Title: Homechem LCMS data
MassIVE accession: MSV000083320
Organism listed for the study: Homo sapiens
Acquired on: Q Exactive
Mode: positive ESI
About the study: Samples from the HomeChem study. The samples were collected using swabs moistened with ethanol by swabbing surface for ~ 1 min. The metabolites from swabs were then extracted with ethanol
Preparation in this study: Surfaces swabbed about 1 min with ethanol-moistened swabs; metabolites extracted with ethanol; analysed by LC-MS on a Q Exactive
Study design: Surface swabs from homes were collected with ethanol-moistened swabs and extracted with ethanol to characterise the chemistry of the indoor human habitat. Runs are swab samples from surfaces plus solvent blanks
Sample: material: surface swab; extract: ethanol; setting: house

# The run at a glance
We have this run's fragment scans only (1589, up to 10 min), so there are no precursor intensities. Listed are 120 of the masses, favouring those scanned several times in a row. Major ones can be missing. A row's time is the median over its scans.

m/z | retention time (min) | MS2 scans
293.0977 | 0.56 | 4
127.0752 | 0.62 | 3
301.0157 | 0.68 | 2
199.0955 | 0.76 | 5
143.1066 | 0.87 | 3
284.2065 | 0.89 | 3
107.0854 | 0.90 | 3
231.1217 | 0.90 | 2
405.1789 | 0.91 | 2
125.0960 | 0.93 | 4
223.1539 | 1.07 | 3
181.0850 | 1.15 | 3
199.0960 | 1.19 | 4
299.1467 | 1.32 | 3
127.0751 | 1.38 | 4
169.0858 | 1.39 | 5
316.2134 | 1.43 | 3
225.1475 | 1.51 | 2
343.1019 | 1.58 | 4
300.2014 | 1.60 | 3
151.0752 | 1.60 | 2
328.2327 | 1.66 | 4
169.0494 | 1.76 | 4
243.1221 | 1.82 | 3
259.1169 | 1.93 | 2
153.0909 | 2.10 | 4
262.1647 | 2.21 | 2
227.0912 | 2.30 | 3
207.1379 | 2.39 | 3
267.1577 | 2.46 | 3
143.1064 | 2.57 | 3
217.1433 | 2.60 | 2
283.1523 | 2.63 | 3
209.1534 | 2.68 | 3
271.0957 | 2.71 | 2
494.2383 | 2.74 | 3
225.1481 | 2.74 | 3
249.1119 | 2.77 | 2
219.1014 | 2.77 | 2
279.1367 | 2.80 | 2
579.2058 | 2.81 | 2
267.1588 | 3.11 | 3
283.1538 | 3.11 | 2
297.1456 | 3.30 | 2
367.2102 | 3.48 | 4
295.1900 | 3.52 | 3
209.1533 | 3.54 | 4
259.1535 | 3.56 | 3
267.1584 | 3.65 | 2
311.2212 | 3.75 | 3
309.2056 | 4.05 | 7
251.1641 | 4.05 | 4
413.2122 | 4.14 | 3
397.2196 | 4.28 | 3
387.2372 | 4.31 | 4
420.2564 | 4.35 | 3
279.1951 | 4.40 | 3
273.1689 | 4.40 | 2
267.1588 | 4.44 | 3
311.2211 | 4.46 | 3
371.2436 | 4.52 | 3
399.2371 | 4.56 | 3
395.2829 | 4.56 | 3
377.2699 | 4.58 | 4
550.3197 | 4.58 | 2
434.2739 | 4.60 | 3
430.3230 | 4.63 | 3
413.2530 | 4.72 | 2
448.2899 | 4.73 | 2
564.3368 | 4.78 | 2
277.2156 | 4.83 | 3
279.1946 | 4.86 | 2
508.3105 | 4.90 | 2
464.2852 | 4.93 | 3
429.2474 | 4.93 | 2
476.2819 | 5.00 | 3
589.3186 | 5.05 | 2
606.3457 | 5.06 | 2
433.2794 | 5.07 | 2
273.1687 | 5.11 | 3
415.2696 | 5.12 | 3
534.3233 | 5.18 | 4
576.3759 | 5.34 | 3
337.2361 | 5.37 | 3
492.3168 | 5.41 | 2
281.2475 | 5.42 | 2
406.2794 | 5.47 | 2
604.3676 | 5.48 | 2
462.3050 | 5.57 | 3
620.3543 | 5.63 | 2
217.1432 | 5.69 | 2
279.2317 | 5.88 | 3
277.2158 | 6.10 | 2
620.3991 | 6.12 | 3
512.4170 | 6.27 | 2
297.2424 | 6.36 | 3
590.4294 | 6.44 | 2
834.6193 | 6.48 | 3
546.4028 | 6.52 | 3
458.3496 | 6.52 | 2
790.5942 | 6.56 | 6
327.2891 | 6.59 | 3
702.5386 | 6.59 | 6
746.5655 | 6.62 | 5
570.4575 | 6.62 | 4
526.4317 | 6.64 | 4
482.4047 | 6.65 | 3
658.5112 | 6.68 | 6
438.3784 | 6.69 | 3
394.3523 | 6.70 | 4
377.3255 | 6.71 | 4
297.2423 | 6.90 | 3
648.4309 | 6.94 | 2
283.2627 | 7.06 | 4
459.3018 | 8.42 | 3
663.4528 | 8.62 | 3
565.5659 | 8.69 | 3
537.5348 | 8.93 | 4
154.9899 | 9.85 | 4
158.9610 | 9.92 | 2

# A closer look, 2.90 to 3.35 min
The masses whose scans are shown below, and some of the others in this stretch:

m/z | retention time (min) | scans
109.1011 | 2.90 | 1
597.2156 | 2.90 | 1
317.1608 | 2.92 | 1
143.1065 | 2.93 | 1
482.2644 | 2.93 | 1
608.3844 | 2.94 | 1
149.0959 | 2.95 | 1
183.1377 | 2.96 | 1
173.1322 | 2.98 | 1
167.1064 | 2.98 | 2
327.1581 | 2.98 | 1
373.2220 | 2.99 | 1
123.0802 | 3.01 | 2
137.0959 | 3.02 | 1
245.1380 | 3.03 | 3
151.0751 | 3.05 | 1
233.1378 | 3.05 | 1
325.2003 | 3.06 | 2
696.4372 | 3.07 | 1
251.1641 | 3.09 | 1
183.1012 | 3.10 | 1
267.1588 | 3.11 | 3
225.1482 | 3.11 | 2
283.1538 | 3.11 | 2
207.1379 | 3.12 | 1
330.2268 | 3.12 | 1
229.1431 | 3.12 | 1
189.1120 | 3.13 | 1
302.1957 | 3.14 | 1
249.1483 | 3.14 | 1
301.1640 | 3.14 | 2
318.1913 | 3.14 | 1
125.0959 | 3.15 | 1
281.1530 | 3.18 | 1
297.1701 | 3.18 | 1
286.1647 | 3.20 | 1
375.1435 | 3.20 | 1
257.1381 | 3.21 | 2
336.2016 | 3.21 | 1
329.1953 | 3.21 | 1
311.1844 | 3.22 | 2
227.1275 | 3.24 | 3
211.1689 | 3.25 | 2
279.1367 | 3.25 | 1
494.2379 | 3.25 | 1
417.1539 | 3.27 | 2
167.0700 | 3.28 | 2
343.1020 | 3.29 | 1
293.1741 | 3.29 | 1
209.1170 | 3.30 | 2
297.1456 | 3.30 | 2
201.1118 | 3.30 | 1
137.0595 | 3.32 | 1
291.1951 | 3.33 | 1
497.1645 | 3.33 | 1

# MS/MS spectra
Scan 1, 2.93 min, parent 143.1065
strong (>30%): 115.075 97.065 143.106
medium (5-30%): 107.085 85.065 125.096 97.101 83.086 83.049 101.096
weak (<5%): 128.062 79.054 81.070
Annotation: Composition C8H15O2+; not identified further.
Fragment ions:
143.106 C8H15O2+ precursor
115.075 C6H11O2+ (C2H4 lost)
107.085 C8H11+ (2 H2O lost)
101.096 C6H13O+ (C2H2O lost)
97.101 C7H13+ (CH2O2 lost)
97.065 C6H9O+ (C2H6O lost)
85.065 C5H9O+ (C3H6O lost)
83.086 C6H11+ (C2H4O2 lost)
83.049 C5H7O+ (C3H8O lost)

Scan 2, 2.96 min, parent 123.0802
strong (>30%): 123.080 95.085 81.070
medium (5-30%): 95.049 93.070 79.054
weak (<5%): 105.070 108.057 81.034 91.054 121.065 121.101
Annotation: Composition C8H11O+; not identified further.
Fragment ions:
105.070 C8H9+ (H2O lost)
95.085 C7H11+ (CO lost)
95.049 C6H7O+ (C2H4 lost)
93.070 C7H9+ (CH2O lost)
91.054 C7H7+ (CH4O lost)
81.070 C6H9+ (C2H2O lost)
81.034 C5H5O+ (C3H6 lost)
79.054 C6H7+ (C2H4O lost)

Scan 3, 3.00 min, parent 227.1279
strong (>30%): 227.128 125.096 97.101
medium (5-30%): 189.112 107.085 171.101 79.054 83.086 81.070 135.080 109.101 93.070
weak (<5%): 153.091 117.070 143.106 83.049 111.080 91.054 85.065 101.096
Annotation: Composition C12H19O4+; not identified further.
Fragment ions:
227.128 C12H19O4+ precursor
189.112 C9H17O4+ (C3H2 lost)
171.101 C9H15O3+ (C3H4O lost)
153.091 C9H13O2+ (C3H6O2 lost)
143.106 C8H15O2+ (C4H4O2 lost)
117.070 C9H9+
109.101 C8H13+
107.085 C8H11+
97.101 C7H13+
93.070 C7H9+
83.086 C6H11+
81.070 C6H9+
79.054 C6H7+

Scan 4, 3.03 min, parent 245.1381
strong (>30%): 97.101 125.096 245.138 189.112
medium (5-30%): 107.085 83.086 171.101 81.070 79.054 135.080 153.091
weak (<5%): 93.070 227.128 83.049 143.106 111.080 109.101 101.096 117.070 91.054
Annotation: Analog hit: Diethyl 2-methyl-3-oxosuccinate | CCOC(=O)C(=O)C(C)C(=O)OCC | [M+H]+ | delta +42.0470 | +C3H6. Ion C12H21O5+, neutral C12H20O5. The link is tentative.
Fragment ions:
245.138 C12H21O5+ precursor
189.112 C9H17O4+ (C3H4O lost)
171.101 C9H15O3+ (C3H6O2 lost)
153.091 C9H13O2+ (C3H8O3 lost)
111.080 C7H11O+
109.101 C8H13+
107.085 C8H11+
101.096 C6H13O+
97.101 C7H13+
93.070 C7H9+
83.086 C6H11+
81.070 C6H9+
79.054 C6H7+

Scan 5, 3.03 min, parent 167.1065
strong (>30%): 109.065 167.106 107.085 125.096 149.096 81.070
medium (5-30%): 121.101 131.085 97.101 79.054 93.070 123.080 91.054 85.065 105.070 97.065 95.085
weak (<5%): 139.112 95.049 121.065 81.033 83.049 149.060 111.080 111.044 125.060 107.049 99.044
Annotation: Composition C10H15O2+; not identified further.
Fragment ions:
167.106 C10H15O2+ precursor
149.096 C10H13O+ (H2O lost)
131.085 C10H11+ (2 H2O lost)
109.065 C7H9O+ (C3H6O lost)
107.085 C8H11+ (C2H4O2 lost)
105.070 C8H9+ (C2H6O2 lost)
97.101 C7H13+ (C3H2O2 lost)
97.065 C6H9O+ (C4H6O lost)
95.085 C7H11+ (C3H4O2 lost)
93.070 C7H9+ (C3H6O2 lost)
91.054 C7H7+ (C3H8O2 lost)
85.065 C5H9O+ (C5H6O lost)
81.070 C6H9+ (C4H6O2 lost)
79.054 C6H7+ (C4H8O2 lost)

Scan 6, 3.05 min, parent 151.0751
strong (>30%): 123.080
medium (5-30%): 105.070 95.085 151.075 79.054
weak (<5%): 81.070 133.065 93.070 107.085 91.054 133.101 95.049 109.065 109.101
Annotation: Composition C9H11O2+; not identified further.
Fragment ions:
151.075 C9H11O2+ precursor
133.065 C9H9O+ (H2O lost)
105.070 C8H9+ (CH2O2 lost)
95.085 C7H11+ (C2O2 lost)
93.070 C7H9+ (C2H2O2 lost)
81.070 C6H9+ (C3H2O2 lost)
79.054 C6H7+ (C3H4O2 lost)

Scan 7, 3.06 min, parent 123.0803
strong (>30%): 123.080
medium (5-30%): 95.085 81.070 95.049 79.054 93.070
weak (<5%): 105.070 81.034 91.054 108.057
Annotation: Composition C8H11O+; not identified further.
Fragment ions:
105.070 C8H9+ (H2O lost)
95.085 C7H11+ (CO lost)
95.049 C6H7O+ (C2H4 lost)
93.070 C7H9+ (CH2O lost)
81.070 C6H9+ (C2H2O lost)
79.054 C6H7+ (C2H4O lost)

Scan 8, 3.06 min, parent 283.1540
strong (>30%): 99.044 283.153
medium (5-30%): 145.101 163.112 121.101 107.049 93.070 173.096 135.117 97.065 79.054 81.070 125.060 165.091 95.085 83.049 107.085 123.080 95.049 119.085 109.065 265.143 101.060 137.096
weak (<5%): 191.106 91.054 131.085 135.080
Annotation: Composition C15H23O5+; not identified further.
Fragment ions:
283.153 C15H23O5+ precursor
265.143 C15H21O4+ (H2O lost)
191.106 C12H15O2+ (C3H8O3 lost)
173.096 C12H13O+
165.091 C10H13O2+
163.112 C11H15O+
145.101 C11H13+
137.096 C9H13O+
135.117 C10H15+
131.085 C10H11+
125.060 C7H9O2+
119.085 C9H11+
109.065 C7H9O+
107.085 C8H11+
107.049 C7H7O+
101.060 C5H9O2+
99.044 C5H7O2+
97.065 C6H9O+
95.085 C7H11+
95.049 C6H7O+
93.070 C7H9+
91.054 C7H7+
83.049 C5H7O+
81.070 C6H9+
79.054 C6H7+

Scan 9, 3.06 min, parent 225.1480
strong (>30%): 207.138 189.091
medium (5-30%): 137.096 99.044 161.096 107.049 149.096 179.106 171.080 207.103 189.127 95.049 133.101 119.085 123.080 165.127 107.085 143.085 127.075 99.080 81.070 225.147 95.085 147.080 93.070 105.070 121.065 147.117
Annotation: Ion C13H21O3+, likely [M+H]+ of C13H20O3; structure open.
Fragment ions:
225.147 C13H21O3+ precursor
207.138 C13H19O2+ (H2O lost)
189.127 C13H17O+ (2 H2O lost)
179.106 C11H15O2+ (C2H6O lost)
165.127 C11H17O+ (C2H4O2 lost)
161.096 C11H13O+
149.096 C10H13O+ (C3H8O2 lost)
147.117 C11H15+ (C2H6O3 lost)
147.080 C10H11O+
143.085 C11H11+
137.096 C9H13O+ (C4H8O2 lost)
133.101 C10H13+ (C3H8O3 lost)
127.075 C7H11O2+ (C6H10O lost)
121.065 C8H9O+
119.085 C9H11+
107.085 C8H11+
107.049 C7H7O+
105.070 C8H9+
99.080 C6H11O+
99.044 C5H7O2+
95.085 C7H11+
95.049 C6H7O+
93.070 C7H9+
81.070 C6H9+

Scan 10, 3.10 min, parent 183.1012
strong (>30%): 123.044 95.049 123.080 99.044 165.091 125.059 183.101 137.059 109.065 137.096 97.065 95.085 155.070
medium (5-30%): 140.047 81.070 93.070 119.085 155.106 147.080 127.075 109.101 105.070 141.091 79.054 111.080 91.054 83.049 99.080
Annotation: Composition C10H15O3+; not identified further.
Fragment ions:
183.101 C10H15O3+ precursor
165.091 C10H13O2+ (H2O lost)
155.106 C9H15O2+ (CO lost)
155.070 C8H11O3+ (C2H4 lost)
147.080 C10H11O+ (2 H2O lost)
141.091 C8H13O2+ (C2H2O lost)
140.047 C7H8O3+•
137.096 C9H13O+ (CH2O2 lost)
137.059 C8H9O2+ (C2H6O lost)
127.075 C7H11O2+ (C3H4O lost)
125.059 C7H9O2+ (C3H6O lost)
123.044 C7H7O2+ (C3H8O lost)
119.085 C9H11+ (CH2O2 + H2O lost)
111.080 C7H11O+ (C3H4O2 lost)
109.101 C8H13+ (C2H2O3 lost)
109.065 C7H9O+ (C3H6O2 lost)
105.070 C8H9+ (C2H6O3 lost)
99.080 C6H11O+ (C4H4O2 lost)
99.044 C5H7O2+ (C5H8O lost)
97.065 C6H9O+ (C4H6O2 lost)
95.085 C7H11+ (C3H4O3 lost)
95.049 C6H7O+ (C4H8O2 lost)
93.070 C7H9+ (C3H6O3 lost)
91.054 C7H7+ (C3H8O3 lost)
83.049 C5H7O+
81.070 C6H9+
79.054 C6H7+

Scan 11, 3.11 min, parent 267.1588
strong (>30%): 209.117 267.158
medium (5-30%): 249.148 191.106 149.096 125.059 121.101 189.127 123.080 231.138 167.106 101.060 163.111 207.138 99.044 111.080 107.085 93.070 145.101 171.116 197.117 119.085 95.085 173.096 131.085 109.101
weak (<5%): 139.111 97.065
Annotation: Composition C15H23O4+; not identified further.
Fragment ions:
267.158 C15H23O4+ precursor
249.148 C15H21O3+ (H2O lost)
231.138 C15H19O2+ (2 H2O lost)
209.117 C12H17O3+ (C3H6O lost)
207.138 C13H19O2+ (C2H4O2 lost)
197.117 C11H17O3+ (C4H6O lost)
191.106 C12H15O2+ (C3H8O2 lost)
189.127 C13H17O+ (C2H6O3 lost)
173.096 C12H13O+
171.116 C13H15+
167.106 C10H15O2+
163.111 C11H15O+
149.096 C10H13O+
145.101 C11H13+
139.111 C9H15O+
131.085 C10H11+
125.059 C7H9O2+
119.085 C9H11+
111.080 C7H11O+
109.101 C8H13+
107.085 C8H11+
101.060 C5H9O2+
99.044 C5H7O2+
97.065 C6H9O+
95.085 C7H11+
93.070 C7H9+

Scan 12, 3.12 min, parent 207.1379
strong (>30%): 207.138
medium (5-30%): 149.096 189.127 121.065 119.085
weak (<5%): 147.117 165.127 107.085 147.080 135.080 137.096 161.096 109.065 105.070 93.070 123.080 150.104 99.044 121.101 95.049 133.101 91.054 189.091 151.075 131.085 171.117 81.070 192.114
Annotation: Elutes with scan 9, and together they fit one molecule, C13H20O3, as [M+H]+ there and [M+H-H2O]+ here. The ion is then C13H19O2+.
Fragment ions:
207.138 C13H19O2+ precursor
189.127 C13H17O+ (H2O lost)
171.117 C13H15+ (2 H2O lost)
165.127 C11H17O+ (C2H2O lost)
161.096 C11H13O+ (C2H6O lost)
151.075 C9H11O2+ (C4H8 lost)
150.104 C10H14O+•
149.096 C10H13O+ (C3H6O lost)
147.117 C11H15+ (C2H4O2 lost)
147.080 C10H11O+ (C3H8O lost)
137.096 C9H13O+ (C4H6O lost)
133.101 C10H13+ (C3H6O2 lost)
131.085 C10H11+ (C3H8O2 lost)
121.065 C8H9O+ (C5H10O lost)
119.085 C9H11+ (C4H8O2 lost)
109.065 C7H9O+ (C6H10O lost)
107.085 C8H11+
105.070 C8H9+
99.044 C5H7O2+
95.049 C6H7O+
93.070 C7H9+
91.054 C7H7+
81.070 C6H9+

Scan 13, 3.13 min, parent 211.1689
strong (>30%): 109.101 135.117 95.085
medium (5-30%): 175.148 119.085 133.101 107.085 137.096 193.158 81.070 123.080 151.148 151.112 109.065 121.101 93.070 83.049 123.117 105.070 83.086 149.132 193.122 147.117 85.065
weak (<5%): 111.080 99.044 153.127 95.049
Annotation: Composition C13H23O2+; not identified further.
Fragment ions:
193.158 C13H21O+ (H2O lost)
175.148 C13H19+ (2 H2O lost)
153.127 C10H17O+ (C3H6O lost)
151.148 C11H19+ (C2H4O2 lost)
151.112 C10H15O+ (C3H8O lost)
149.132 C11H17+ (C2H6O2 lost)
147.117 C11H15+
137.096 C9H13O+ (C4H10O lost)
135.117 C10H15+ (C3H8O2 lost)
133.101 C10H13+
123.117 C9H15+ (C4H8O2 lost)
111.080 C7H11O+
109.101 C8H13+
109.065 C7H9O+
107.085 C8H11+
105.070 C8H9+
99.044 C5H7O2+
95.085 C7H11+
95.049 C6H7O+
93.070 C7H9+
85.065 C5H9O+
83.086 C6H11+
83.049 C5H7O+
81.070 C6H9+

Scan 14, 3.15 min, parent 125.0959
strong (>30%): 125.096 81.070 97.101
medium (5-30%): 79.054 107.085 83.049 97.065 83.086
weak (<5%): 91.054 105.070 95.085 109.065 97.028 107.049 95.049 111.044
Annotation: Composition C8H13O+; not identified further.
Fragment ions:
107.085 C8H11+ (H2O lost)
97.101 C7H13+ (CO lost)
97.065 C6H9O+ (C2H4 lost)
95.085 C7H11+ (CH2O lost)
91.054 C7H7+
83.086 C6H11+ (C2H2O lost)
83.049 C5H7O+ (C3H6 lost)
81.070 C6H9+ (C2H4O lost)
79.054 C6H7+ (C2H6O lost)

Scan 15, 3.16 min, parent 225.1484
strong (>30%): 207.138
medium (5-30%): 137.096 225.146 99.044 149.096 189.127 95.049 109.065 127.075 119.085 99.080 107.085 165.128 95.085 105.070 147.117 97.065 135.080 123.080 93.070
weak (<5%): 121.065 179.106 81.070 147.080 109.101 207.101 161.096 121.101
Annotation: Ion C13H21O3+, likely [M+H]+ of C13H20O3; structure open.
Fragment ions:
225.146 C13H21O3+ precursor
207.138 C13H19O2+ (H2O lost)
189.127 C13H17O+ (2 H2O lost)
179.106 C11H15O2+ (C2H6O lost)
165.128 C11H17O+ (C2H4O2 lost)
161.096 C11H13O+
149.096 C10H13O+ (C3H8O2 lost)
147.117 C11H15+ (C2H6O3 lost)
147.080 C10H11O+
137.096 C9H13O+ (C4H8O2 lost)
127.075 C7H11O2+ (C6H10O lost)
121.065 C8H9O+
119.085 C9H11+
109.101 C8H13+
109.065 C7H9O+
107.085 C8H11+
105.070 C8H9+
99.080 C6H11O+
99.044 C5H7O2+
97.065 C6H9O+
95.085 C7H11+
95.049 C6H7O+
93.070 C7H9+
81.070 C6H9+

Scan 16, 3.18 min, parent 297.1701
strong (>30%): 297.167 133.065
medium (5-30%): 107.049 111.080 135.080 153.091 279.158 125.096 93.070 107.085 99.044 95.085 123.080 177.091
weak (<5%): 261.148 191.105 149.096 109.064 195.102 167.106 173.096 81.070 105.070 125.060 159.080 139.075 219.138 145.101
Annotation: Candidate ion formulas, none certain: C16H25O5+, score 0.89; C17H21N4O+, score 0.08. Assuming C16H25O5+: assigned product ions: 279.158 C16H23O4+, 261.148 C16H21O3+, 219.138 C14H19O2+, 195.102 C11H15O3+, 191.105 C12H15O2+, 177.091 C11H13O2+, 167.106 C10H15O2+, 159.080 C11H11O+, 153.091 C9H13O2+, 149.096 C10H13O+, 145.101 C11H13+, 139.075 C8H11O2+, 133.065 C9H9O+, 125.060 C7H9O2+, 111.080 C7H11O+, 109.064 C7H9O+, 107.085 C8H11+, 107.049 C7H7O+, 105.070 C8H9+, 99.044 C5H7O2+, 95.085 C7H11+, 93.070 C7H9+, 81.070 C6H9+. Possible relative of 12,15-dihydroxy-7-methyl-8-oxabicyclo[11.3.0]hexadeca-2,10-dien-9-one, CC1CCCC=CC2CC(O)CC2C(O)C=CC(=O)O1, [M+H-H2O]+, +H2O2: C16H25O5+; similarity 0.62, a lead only.

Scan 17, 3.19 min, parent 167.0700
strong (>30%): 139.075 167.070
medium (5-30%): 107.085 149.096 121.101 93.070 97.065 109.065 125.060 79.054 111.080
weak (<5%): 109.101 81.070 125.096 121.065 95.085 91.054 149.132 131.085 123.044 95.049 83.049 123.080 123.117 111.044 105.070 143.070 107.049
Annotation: Composition C9H11O3+; not identified further.
Fragment ions:
167.070 C9H11O3+ precursor
139.075 C8H11O2+ (CO lost)
125.060 C7H9O2+ (C2H2O lost)
111.080 C7H11O+ (C2O2 lost)
109.065 C7H9O+ (C2H2O2 lost)
97.065 C6H9O+ (C3H2O2 lost)
93.070 C7H9+ (C2H2O3 lost)
81.070 C6H9+ (C3H2O3 lost)
79.054 C6H7+ (C3H4O3 lost)

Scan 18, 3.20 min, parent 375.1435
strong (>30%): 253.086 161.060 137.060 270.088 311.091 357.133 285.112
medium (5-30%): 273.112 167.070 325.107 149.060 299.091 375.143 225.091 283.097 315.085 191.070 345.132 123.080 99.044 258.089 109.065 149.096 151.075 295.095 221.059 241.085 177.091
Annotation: Ion C20H23O7+, likely [M+H]+ of C20H22O7; structure open.
Fragment ions:
375.143 C20H23O7+ precursor
357.133 C20H21O6+ (H2O lost)
345.132 C19H21O6+ (CH2O lost)
325.107 C19H17O5+
315.085 C17H15O6+ (C3H8O lost)
311.091 C18H15O5+
299.091 C17H15O5+ (C3H8O2 lost)
295.095 C18H15O4+
285.112 C17H17O4+ (C3H6O3 lost)
283.097 C17H15O4+ (C3H8O3 lost)
273.112 C16H17O4+
270.088 C16H14O4+•
258.089 C15H14O4+•
253.086 C16H13O3+
241.085 C15H13O3+
225.091 C15H13O2+
191.070 C11H11O3+
177.091 C11H13O2+
167.070 C9H11O3+
161.060 C10H9O2+
151.075 C9H11O2+
149.096 C10H13O+
149.060 C9H9O2+
137.060 C8H9O2+
109.065 C7H9O+
99.044 C5H7O2+

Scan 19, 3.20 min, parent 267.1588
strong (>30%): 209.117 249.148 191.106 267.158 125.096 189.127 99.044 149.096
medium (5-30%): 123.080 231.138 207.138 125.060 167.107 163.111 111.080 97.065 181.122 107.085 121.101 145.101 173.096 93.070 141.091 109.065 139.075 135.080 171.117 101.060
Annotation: Composition C15H23O4+; not identified further.
Fragment ions:
267.158 C15H23O4+ precursor
249.148 C15H21O3+ (H2O lost)
231.138 C15H19O2+ (2 H2O lost)
209.117 C12H17O3+ (C3H6O lost)
207.138 C13H19O2+ (C2H4O2 lost)
191.106 C12H15O2+ (C3H8O2 lost)
189.127 C13H17O+ (C2H6O3 lost)
181.122 C11H17O2+ (C4H6O2 lost)
173.096 C12H13O+
171.117 C13H15+
167.107 C10H15O2+
163.111 C11H15O+
149.096 C10H13O+
145.101 C11H13+
141.091 C8H13O2+
139.075 C8H11O2+
125.060 C7H9O2+
111.080 C7H11O+
109.065 C7H9O+
107.085 C8H11+
101.060 C5H9O2+
99.044 C5H7O2+
97.065 C6H9O+
93.070 C7H9+

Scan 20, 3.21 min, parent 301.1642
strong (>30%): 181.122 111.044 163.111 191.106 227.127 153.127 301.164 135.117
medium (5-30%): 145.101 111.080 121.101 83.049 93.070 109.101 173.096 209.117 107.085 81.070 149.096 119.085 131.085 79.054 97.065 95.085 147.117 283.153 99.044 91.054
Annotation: Best ion formula, uncertain: C15H25O6+.
Fragment ions:
301.164 C15H25O6+ precursor
283.153 C15H23O5+ (H2O lost)
227.127 C12H19O4+ (C3H6O2 lost)
209.117 C12H17O3+ (C3H8O3 lost)
191.106 C12H15O2+
181.122 C11H17O2+
173.096 C12H13O+
163.111 C11H15O+
153.127 C10H17O+
149.096 C10H13O+
147.117 C11H15+
145.101 C11H13+
135.117 C10H15+
131.085 C10H11+
119.085 C9H11+
111.080 C7H11O+
111.044 C6H7O2+
109.101 C8H13+
107.085 C8H11+
99.044 C5H7O2+
97.065 C6H9O+
95.085 C7H11+
93.070 C7H9+
91.054 C7H7+
83.049 C5H7O+
81.070 C6H9+
79.054 C6H7+

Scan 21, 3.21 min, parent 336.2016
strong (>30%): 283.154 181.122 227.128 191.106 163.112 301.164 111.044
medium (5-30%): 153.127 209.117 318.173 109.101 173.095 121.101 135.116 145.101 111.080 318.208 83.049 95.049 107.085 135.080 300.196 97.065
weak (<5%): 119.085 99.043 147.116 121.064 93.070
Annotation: Tentatively the lipid MG 12:2;O3 (C15H26O7, [M+NH4]+).
Fragment ions:
301.164 C15H25O6+ (H2O + NH3 lost)
283.154 C15H23O5+ (2 H2O + NH3 lost)
227.128 C12H19O4+
209.117 C12H17O3+
191.106 C12H15O2+
181.122 C11H17O2+
173.095 C12H13O+
163.112 C11H15O+
153.127 C10H17O+
147.116 C11H15+
145.101 C11H13+
135.116 C10H15+
121.064 C8H9O+
119.085 C9H11+
111.080 C7H11O+
111.044 C6H7O2+
109.101 C8H13+
107.085 C8H11+
99.043 C5H7O2+
97.065 C6H9O+
95.049 C6H7O+
83.049 C5H7O+

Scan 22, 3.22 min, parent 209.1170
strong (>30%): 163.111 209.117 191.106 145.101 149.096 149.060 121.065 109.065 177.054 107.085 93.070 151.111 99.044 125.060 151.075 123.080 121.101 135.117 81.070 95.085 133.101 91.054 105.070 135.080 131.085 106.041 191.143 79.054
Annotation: Composition C12H17O3+; not identified further.
Fragment ions:
209.117 C12H17O3+ precursor
191.106 C12H15O2+ (H2O lost)
163.111 C11H15O+ (CH2O2 lost)
151.111 C10H15O+ (C2H2O2 lost)
151.075 C9H11O2+ (C3H6O lost)
149.096 C10H13O+ (C2H4O2 lost)
149.060 C9H9O2+ (C3H8O lost)
145.101 C11H13+ (CH2O2 + H2O lost)
135.117 C10H15+ (C2H2O3 lost)
133.101 C10H13+ (C2H4O3 lost)
131.085 C10H11+ (C2H6O3 lost)
125.060 C7H9O2+ (C5H8O lost)
121.065 C8H9O+ (C4H8O2 lost)
109.065 C7H9O+
107.085 C8H11+
106.041 C7H6O+•
105.070 C8H9+
99.044 C5H7O2+
95.085 C7H11+
93.070 C7H9+
91.054 C7H7+
81.070 C6H9+
79.054 C6H7+

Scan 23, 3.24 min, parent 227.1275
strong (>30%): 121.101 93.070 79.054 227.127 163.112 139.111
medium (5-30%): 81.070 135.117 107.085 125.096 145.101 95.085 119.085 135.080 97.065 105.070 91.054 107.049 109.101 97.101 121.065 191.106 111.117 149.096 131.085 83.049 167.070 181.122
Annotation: Composition C12H19O4+; not identified further.
Fragment ions:
227.127 C12H19O4+ precursor
191.106 C12H15O2+ (2 H2O lost)
181.122 C11H17O2+ (CH2O2 lost)
167.070 C9H11O3+ (C3H8O lost)
163.112 C11H15O+ (CH2O2 + H2O lost)
149.096 C10H13O+ (C2H6O3 lost)
145.101 C11H13+
139.111 C9H15O+ (C3H4O3 lost)
135.117 C10H15+ (C2H4O4 lost)
131.085 C10H11+
121.065 C8H9O+
119.085 C9H11+
111.117 C8H15+
109.101 C8H13+
107.085 C8H11+
107.049 C7H7O+
105.070 C8H9+
97.101 C7H13+
97.065 C6H9O+
95.085 C7H11+
93.070 C7H9+
91.054 C7H7+
83.049 C5H7O+
81.070 C6H9+
79.054 C6H7+

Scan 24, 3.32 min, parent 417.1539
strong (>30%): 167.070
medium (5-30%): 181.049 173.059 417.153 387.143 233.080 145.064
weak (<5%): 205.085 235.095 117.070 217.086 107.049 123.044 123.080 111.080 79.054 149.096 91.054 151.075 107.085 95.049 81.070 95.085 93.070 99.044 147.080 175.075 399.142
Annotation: Composition C22H25O8+; not identified further.
Fragment ions:
417.153 C22H25O8+ precursor
387.143 C21H23O7+ (CH2O lost)
233.080 C13H13O4+
205.085 C12H13O3+
181.049 C9H9O4+
173.059 C11H9O2+
167.070 C9H11O3+
145.064 C10H9O+

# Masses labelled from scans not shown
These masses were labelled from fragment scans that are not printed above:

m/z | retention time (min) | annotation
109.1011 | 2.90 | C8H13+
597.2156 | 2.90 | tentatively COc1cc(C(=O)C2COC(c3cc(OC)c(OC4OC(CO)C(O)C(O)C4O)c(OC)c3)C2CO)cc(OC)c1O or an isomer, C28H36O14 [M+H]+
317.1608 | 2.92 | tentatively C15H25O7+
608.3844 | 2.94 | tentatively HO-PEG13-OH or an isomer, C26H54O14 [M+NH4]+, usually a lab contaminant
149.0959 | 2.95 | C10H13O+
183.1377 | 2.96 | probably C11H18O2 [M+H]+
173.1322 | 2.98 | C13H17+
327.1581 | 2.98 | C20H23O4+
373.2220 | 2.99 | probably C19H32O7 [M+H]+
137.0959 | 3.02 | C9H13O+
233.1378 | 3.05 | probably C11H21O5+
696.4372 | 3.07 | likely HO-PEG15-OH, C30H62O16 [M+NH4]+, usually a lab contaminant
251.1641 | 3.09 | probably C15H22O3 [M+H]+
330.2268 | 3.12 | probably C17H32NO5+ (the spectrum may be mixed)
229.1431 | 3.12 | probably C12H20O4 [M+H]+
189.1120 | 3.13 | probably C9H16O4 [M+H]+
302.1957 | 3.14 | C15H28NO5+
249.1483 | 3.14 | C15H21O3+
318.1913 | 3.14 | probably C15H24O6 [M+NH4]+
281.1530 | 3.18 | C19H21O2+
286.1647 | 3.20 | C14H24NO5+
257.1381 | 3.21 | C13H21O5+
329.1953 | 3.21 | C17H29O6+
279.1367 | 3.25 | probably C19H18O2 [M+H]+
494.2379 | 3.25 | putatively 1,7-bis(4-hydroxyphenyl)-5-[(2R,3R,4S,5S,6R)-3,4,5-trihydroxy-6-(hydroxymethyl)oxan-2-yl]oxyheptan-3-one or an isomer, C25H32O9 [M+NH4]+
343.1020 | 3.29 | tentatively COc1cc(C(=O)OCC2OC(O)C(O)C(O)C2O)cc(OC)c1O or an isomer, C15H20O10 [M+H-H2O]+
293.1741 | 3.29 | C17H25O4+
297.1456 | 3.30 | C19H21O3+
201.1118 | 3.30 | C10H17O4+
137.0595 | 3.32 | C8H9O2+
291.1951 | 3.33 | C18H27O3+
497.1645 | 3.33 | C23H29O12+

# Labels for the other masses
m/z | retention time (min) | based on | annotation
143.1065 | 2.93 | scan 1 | C8H15O2+
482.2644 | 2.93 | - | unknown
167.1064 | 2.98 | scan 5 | C10H15O2+
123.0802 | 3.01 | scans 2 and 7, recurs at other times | C8H11O+ (perhaps background, or a peak's tail)
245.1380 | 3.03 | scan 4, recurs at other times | probably C12H20O5 [M+H]+ (perhaps background, or a peak's tail)
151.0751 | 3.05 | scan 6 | C9H11O2+
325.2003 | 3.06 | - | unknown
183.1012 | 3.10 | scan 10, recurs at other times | C10H15O3+ (perhaps background, or a peak's tail)
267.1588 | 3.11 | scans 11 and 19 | C15H23O4+
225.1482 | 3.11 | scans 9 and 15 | probably C13H20O3 [M+H]+
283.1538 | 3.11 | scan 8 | C15H23O5+
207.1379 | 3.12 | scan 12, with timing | probably [M+H-H2O]+ of the molecule that gives 225.1482 (C13H20O3)
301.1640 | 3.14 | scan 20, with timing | probably [M+H-H2O]+ of the molecule that gives 336.2016 (tentatively MG 12:2;O3)
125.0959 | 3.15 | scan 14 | C8H13O+
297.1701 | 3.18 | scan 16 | unknown
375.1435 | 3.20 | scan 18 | probably C20H22O7 [M+H]+
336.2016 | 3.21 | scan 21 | tentatively MG 12:2;O3, C15H26O7 [M+NH4]+
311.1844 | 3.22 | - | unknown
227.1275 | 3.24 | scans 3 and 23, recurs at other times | C12H19O4+ (perhaps background, or a peak's tail)
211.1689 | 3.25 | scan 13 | C13H23O2+
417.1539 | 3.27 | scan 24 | C22H25O8+
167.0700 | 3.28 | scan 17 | C9H11O3+
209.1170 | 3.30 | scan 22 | C12H17O3+

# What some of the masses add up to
- At 3.11 min, 2 masses probably come from one molecule, C13H20O3: 225.1482 [M+H]+ and 207.1379 [M+H-H2O]+.
- At 3.21 min, 2 masses probably come from one molecule, tentatively MG 12:2;O3 (C15H26O7): 336.2016 [M+NH4]+ and 301.1640 [M+H-H2O]+.